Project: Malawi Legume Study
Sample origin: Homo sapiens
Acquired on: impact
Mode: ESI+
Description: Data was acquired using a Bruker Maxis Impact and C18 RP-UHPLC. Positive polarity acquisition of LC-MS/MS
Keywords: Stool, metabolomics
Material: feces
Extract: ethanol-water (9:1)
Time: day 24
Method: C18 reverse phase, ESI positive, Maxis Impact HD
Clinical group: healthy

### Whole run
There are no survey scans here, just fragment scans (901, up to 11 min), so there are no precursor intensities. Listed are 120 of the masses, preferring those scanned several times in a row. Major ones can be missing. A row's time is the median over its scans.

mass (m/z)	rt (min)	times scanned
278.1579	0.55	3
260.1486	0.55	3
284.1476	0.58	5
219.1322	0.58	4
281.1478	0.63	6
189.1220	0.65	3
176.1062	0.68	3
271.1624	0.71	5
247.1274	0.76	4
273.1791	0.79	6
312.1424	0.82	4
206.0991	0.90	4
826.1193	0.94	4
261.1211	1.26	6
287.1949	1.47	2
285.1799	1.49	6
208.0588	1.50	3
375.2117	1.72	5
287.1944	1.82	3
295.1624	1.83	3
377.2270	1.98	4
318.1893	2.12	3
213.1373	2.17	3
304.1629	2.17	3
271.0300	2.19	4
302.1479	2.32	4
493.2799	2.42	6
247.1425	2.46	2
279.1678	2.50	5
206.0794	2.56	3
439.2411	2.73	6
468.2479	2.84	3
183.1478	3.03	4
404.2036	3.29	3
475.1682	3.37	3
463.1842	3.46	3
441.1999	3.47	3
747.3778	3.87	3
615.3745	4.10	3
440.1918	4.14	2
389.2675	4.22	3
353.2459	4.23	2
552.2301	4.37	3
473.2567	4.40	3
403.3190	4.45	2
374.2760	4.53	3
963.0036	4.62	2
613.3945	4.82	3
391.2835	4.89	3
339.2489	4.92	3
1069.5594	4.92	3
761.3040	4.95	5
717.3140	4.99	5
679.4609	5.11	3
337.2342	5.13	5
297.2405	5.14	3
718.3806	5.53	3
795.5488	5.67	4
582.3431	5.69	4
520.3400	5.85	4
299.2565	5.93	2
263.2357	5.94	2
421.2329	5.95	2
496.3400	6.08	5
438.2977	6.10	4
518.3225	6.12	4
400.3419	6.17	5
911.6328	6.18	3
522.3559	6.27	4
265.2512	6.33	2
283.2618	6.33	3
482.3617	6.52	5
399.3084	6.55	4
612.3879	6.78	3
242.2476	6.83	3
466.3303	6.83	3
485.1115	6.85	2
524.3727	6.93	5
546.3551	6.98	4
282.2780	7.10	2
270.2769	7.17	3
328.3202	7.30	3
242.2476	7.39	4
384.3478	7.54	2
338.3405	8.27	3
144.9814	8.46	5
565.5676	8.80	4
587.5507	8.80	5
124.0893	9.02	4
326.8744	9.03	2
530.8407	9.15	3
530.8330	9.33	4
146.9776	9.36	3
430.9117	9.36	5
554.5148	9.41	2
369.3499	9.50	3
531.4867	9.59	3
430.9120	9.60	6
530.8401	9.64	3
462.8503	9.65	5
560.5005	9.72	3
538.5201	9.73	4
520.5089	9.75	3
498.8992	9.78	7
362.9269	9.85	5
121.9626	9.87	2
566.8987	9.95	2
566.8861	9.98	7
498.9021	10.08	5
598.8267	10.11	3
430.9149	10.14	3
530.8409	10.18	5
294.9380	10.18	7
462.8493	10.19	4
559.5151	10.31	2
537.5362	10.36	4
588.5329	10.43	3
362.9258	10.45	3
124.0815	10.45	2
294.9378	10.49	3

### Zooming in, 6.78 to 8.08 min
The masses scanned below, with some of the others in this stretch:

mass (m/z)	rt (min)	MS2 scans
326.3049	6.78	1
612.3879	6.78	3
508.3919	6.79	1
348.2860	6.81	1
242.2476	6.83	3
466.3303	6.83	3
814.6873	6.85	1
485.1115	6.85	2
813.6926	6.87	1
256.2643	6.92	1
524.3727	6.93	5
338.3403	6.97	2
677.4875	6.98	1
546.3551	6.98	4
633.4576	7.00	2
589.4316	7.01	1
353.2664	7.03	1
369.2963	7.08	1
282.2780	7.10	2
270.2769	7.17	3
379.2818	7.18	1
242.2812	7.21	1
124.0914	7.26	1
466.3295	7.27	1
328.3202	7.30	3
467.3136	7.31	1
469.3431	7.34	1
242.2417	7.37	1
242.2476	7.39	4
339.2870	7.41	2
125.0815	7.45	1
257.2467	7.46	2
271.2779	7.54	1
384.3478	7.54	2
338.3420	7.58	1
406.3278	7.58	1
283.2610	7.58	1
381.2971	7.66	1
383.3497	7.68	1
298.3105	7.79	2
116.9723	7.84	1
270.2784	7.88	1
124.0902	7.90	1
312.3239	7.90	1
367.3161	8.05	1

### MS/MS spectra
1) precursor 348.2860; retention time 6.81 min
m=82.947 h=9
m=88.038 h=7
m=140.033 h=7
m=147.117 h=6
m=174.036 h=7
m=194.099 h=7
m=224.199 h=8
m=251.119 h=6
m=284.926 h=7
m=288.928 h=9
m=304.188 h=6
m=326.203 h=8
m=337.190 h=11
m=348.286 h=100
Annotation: Ion formula C20H39NNaO2+; adduct and structure open. This ion alone may not settle the call.

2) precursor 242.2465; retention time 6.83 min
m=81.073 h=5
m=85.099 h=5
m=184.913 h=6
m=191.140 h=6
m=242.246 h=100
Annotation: Ion formula probably C15H32NO+. A better scan would help confirm this.

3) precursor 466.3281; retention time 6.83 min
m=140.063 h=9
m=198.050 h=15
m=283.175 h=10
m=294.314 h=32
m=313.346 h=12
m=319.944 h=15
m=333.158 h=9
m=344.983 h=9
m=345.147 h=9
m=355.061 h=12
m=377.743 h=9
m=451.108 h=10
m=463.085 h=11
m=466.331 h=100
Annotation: Ion formula C23H49NO6P+; adduct and structure open. A better scan would help confirm this.

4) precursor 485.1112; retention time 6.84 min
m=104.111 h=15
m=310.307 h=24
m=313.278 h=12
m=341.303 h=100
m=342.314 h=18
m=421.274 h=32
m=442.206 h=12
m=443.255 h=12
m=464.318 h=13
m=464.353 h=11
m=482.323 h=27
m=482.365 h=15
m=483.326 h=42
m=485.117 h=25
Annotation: Ion formula probably C23H21F3N2NaO3S+. This ion alone may not settle the call. Some main peaks are unassigned, so the spectrum may be mixed.

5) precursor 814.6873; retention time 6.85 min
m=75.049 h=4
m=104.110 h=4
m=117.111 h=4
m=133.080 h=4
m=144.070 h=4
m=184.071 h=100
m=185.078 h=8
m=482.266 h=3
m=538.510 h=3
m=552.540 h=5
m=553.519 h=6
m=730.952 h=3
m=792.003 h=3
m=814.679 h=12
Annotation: Ion formula C47H94N2O6P+; adduct and structure open. What was isolated is the M+1 isotope of that ion.

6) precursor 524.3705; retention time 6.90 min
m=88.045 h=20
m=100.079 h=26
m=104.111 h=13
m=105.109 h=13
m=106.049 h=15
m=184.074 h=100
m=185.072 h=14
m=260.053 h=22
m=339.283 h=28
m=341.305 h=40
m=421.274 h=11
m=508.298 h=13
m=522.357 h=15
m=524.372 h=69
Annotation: Ion formula probably C26H55NO7P+. (p = 0.84). Likely class: Glycerophospholipids.
Assigned peaks:
- m/z 106.049 C3H8NO3+
- m/z 184.074 C5H15NO4P+
- m/z 341.305 C21H41O3+ loss of C5H14NO4P
- m/z 524.372 precursor

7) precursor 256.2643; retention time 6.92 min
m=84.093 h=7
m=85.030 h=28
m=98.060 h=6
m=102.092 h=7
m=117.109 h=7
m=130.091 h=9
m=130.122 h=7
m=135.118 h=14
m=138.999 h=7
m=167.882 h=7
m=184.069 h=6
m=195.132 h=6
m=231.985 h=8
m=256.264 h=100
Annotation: Ion formula C16H34NO+; adduct and structure open. A better scan would help confirm this.

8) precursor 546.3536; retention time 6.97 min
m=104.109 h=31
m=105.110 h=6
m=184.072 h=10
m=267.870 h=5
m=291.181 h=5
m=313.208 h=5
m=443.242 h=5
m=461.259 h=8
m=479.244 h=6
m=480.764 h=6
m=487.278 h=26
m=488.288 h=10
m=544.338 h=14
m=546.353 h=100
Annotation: Ion formula C26H54NNaO7P+; adduct and structure open.

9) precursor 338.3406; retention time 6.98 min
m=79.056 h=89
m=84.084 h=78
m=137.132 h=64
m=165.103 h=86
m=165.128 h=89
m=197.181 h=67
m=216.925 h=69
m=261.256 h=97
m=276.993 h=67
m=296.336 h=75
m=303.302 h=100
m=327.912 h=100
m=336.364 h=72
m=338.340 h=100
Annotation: Ion formula probably C22H44NO+. A better scan would help confirm this.

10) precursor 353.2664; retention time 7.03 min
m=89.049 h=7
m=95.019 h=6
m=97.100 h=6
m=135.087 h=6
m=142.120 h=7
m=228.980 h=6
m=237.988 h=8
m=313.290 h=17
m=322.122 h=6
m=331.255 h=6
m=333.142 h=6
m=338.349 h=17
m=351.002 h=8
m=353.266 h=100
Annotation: Ion formula probably C21H37O4+. A better scan would help confirm this.

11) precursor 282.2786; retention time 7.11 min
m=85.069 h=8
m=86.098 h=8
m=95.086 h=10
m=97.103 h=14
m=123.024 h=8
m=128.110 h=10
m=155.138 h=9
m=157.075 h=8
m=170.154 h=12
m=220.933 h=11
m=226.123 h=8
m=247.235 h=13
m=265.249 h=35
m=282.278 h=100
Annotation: Ion formula probably C18H36NO+.

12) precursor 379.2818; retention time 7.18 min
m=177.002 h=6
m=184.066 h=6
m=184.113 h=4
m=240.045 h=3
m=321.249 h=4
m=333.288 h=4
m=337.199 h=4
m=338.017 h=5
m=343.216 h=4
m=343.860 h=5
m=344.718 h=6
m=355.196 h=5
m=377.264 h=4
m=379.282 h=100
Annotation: Ion formula probably C23H39O4+. A better scan would help confirm this.

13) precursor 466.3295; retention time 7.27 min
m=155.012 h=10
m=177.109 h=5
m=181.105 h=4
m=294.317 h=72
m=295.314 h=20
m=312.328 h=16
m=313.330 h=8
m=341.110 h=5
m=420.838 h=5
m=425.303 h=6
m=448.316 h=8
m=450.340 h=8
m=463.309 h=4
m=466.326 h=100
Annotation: Probably LPE O-18:1, C23H48NO6P, as [M+H]+. (p = 0.72).
Assigned peaks:
- m/z 294.317 C20H40N+ loss of C3H9O6P
- m/z 312.328 C20H42NO+ loss of C3H7O5P
- m/z 425.303 C21H46O6P+ loss of C2H3N
- m/z 448.316 C23H47NO5P+ loss of H2O
- m/z 466.326 precursor

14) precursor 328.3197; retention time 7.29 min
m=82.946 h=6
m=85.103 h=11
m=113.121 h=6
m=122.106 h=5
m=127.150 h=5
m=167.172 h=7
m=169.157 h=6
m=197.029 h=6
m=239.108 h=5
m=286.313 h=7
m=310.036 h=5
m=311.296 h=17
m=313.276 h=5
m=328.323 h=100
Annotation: C20H42NO2+; most likely C20H41NO2 as [M+H]+. No structure assigned.

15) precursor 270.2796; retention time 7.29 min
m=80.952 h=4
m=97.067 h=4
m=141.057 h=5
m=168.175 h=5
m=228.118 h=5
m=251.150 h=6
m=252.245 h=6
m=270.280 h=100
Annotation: Ion formula probably C17H36NO+. A better scan would help confirm this.

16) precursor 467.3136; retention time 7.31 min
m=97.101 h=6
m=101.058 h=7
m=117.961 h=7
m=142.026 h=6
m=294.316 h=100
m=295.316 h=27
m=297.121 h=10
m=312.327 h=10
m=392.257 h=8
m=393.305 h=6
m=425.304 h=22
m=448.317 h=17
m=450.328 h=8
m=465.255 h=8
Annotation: Ion formula probably C23H48O7P+.

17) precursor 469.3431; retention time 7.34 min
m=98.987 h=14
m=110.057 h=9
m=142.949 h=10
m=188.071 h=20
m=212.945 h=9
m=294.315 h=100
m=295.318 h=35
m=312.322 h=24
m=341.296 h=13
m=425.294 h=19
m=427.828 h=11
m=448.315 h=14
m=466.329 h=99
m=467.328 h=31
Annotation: Ion formula C29H45N2O3+; adduct and structure open. A better scan would help confirm this.

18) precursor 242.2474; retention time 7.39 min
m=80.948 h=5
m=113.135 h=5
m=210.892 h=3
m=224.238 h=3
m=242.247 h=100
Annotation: Ion formula probably C15H32NO+.

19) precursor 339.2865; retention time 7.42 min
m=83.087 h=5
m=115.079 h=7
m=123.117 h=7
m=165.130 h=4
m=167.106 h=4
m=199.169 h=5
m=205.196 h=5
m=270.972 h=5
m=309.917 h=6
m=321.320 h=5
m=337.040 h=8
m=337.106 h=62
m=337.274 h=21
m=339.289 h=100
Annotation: Ion formula C19H40NaO3+; adduct and structure open. This ion alone may not settle the call.

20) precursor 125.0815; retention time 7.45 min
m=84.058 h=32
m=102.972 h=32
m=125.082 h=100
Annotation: Ion formula probably C5H9N4+. A better scan would help confirm this.

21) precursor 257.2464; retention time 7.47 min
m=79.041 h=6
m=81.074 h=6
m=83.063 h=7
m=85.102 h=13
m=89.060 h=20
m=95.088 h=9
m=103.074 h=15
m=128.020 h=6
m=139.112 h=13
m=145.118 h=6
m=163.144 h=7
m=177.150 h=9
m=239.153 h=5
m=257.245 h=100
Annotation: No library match. No confident formula. Fragments with one fitting formula: 89.060 C4H9O2+.

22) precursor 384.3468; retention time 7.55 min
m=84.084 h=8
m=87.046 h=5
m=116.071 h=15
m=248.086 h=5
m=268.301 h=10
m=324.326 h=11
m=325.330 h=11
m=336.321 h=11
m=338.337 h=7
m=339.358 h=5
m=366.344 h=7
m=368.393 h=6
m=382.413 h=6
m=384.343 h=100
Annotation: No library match. No confident formula. Mass differences fit C2H4O2 to 324.326. Fragments with one fitting formula: 116.071 C5H10NO2+.

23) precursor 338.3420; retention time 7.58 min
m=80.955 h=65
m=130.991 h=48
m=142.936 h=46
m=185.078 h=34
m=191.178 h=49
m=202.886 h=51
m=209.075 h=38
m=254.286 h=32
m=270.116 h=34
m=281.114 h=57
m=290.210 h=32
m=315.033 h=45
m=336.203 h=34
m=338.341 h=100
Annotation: Ion formula probably C22H44NO+. A better scan would help confirm this.

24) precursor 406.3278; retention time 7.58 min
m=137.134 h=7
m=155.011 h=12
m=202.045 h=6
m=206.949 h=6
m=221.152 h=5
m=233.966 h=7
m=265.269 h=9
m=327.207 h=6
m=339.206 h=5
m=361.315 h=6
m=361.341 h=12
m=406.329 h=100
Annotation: Ion formula probably C23H45NNaO3+. This ion alone may not settle the call.

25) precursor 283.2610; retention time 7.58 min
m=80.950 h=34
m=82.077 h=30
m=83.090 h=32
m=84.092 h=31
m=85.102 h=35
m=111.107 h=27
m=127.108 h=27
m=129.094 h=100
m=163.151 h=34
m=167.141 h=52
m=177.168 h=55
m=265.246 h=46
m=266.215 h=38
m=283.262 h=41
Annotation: Ion formula probably C18H35O2+. A better scan would help confirm this. Some main peaks are unassigned, so the spectrum may be mixed.

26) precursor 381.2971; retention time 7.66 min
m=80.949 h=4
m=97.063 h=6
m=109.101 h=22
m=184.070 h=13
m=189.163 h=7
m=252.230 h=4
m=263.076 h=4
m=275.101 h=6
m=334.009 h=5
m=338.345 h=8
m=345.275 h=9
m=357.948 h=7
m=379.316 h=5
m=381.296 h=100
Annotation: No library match. No confident formula. Mass differences fit 2 H2O to 345.275. Fragments with one fitting formula: 109.101 C8H13+.

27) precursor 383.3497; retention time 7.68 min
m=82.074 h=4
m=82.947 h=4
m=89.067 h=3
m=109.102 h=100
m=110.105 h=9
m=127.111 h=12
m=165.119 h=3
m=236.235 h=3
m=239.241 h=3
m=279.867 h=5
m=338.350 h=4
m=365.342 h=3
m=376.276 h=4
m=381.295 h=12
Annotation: Ion formula C24H47O3+; adduct and structure open. A better scan would help confirm this. (p = 0.93).
Assigned peaks:
- m/z 109.102 C8H13+
- m/z 127.111 C8H15O+

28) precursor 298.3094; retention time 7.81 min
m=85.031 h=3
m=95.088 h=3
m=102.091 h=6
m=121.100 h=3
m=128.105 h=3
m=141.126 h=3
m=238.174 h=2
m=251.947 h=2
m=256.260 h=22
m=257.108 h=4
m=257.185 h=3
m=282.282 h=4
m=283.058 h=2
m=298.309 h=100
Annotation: Ion formula probably C19H40NO+.

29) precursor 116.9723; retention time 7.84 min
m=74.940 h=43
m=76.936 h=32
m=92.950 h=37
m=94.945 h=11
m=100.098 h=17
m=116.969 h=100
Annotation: Reads as inorganic or metal-containing ion. (p = 0.80)

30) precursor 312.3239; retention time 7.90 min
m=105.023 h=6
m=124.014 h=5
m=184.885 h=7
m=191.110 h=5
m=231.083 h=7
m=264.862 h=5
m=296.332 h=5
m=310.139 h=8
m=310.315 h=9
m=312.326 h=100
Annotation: Ion formula probably C20H42NO+. A better scan would help confirm this.

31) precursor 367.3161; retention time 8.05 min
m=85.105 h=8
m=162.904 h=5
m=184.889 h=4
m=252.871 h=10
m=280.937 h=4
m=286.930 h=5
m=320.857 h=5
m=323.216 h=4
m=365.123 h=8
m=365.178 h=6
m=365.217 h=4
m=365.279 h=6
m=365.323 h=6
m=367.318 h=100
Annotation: Ion formula probably C21H44NaO3+. A better scan would help confirm this.

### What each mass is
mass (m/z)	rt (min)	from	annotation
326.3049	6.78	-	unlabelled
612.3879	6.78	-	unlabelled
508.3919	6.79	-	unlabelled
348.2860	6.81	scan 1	probably C20H39NNaO2+
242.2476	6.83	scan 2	tentatively C15H32NO+
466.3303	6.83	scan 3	probably C23H49NO6P+
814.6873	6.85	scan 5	perhaps an isotope peak of C47H94N2O6P+
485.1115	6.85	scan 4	tentatively C23H21F3N2NaO3S+ (the spectrum may be mixed)
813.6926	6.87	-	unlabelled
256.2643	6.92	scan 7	probably C16H34NO+
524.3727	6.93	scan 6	tentatively C26H55NO7P+
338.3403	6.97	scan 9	tentatively C22H44NO+
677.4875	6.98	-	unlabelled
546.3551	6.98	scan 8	probably C26H54NNaO7P+
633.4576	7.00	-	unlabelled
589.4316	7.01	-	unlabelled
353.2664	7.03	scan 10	tentatively C21H37O4+
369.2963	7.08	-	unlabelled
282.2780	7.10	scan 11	tentatively C18H36NO+
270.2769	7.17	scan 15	tentatively C17H36NO+
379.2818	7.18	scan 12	tentatively C23H39O4+
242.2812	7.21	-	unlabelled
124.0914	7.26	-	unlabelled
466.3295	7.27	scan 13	likely LPE O-18:1, C23H48NO6P [M+H]+
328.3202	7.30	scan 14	probably C20H41NO2 [M+H]+
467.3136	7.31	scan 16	tentatively C23H48O7P+
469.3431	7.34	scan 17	probably C29H45N2O3+
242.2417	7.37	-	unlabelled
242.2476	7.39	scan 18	tentatively C15H32NO+
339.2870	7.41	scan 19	probably C19H40NaO3+
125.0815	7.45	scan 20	tentatively C5H9N4+
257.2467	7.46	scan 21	unlabelled
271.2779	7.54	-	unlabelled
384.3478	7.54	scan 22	unlabelled
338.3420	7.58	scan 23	tentatively C22H44NO+
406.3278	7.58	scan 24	tentatively C23H45NNaO3+
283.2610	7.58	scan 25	tentatively C18H35O2+ (the spectrum may be mixed)
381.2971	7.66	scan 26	unlabelled
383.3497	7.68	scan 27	probably C24H47O3+
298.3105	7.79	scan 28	tentatively C19H40NO+
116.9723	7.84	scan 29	probably an inorganic or metal-containing ion
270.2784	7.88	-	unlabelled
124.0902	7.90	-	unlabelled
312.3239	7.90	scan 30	tentatively C20H42NO+
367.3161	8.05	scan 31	tentatively C21H44NaO3+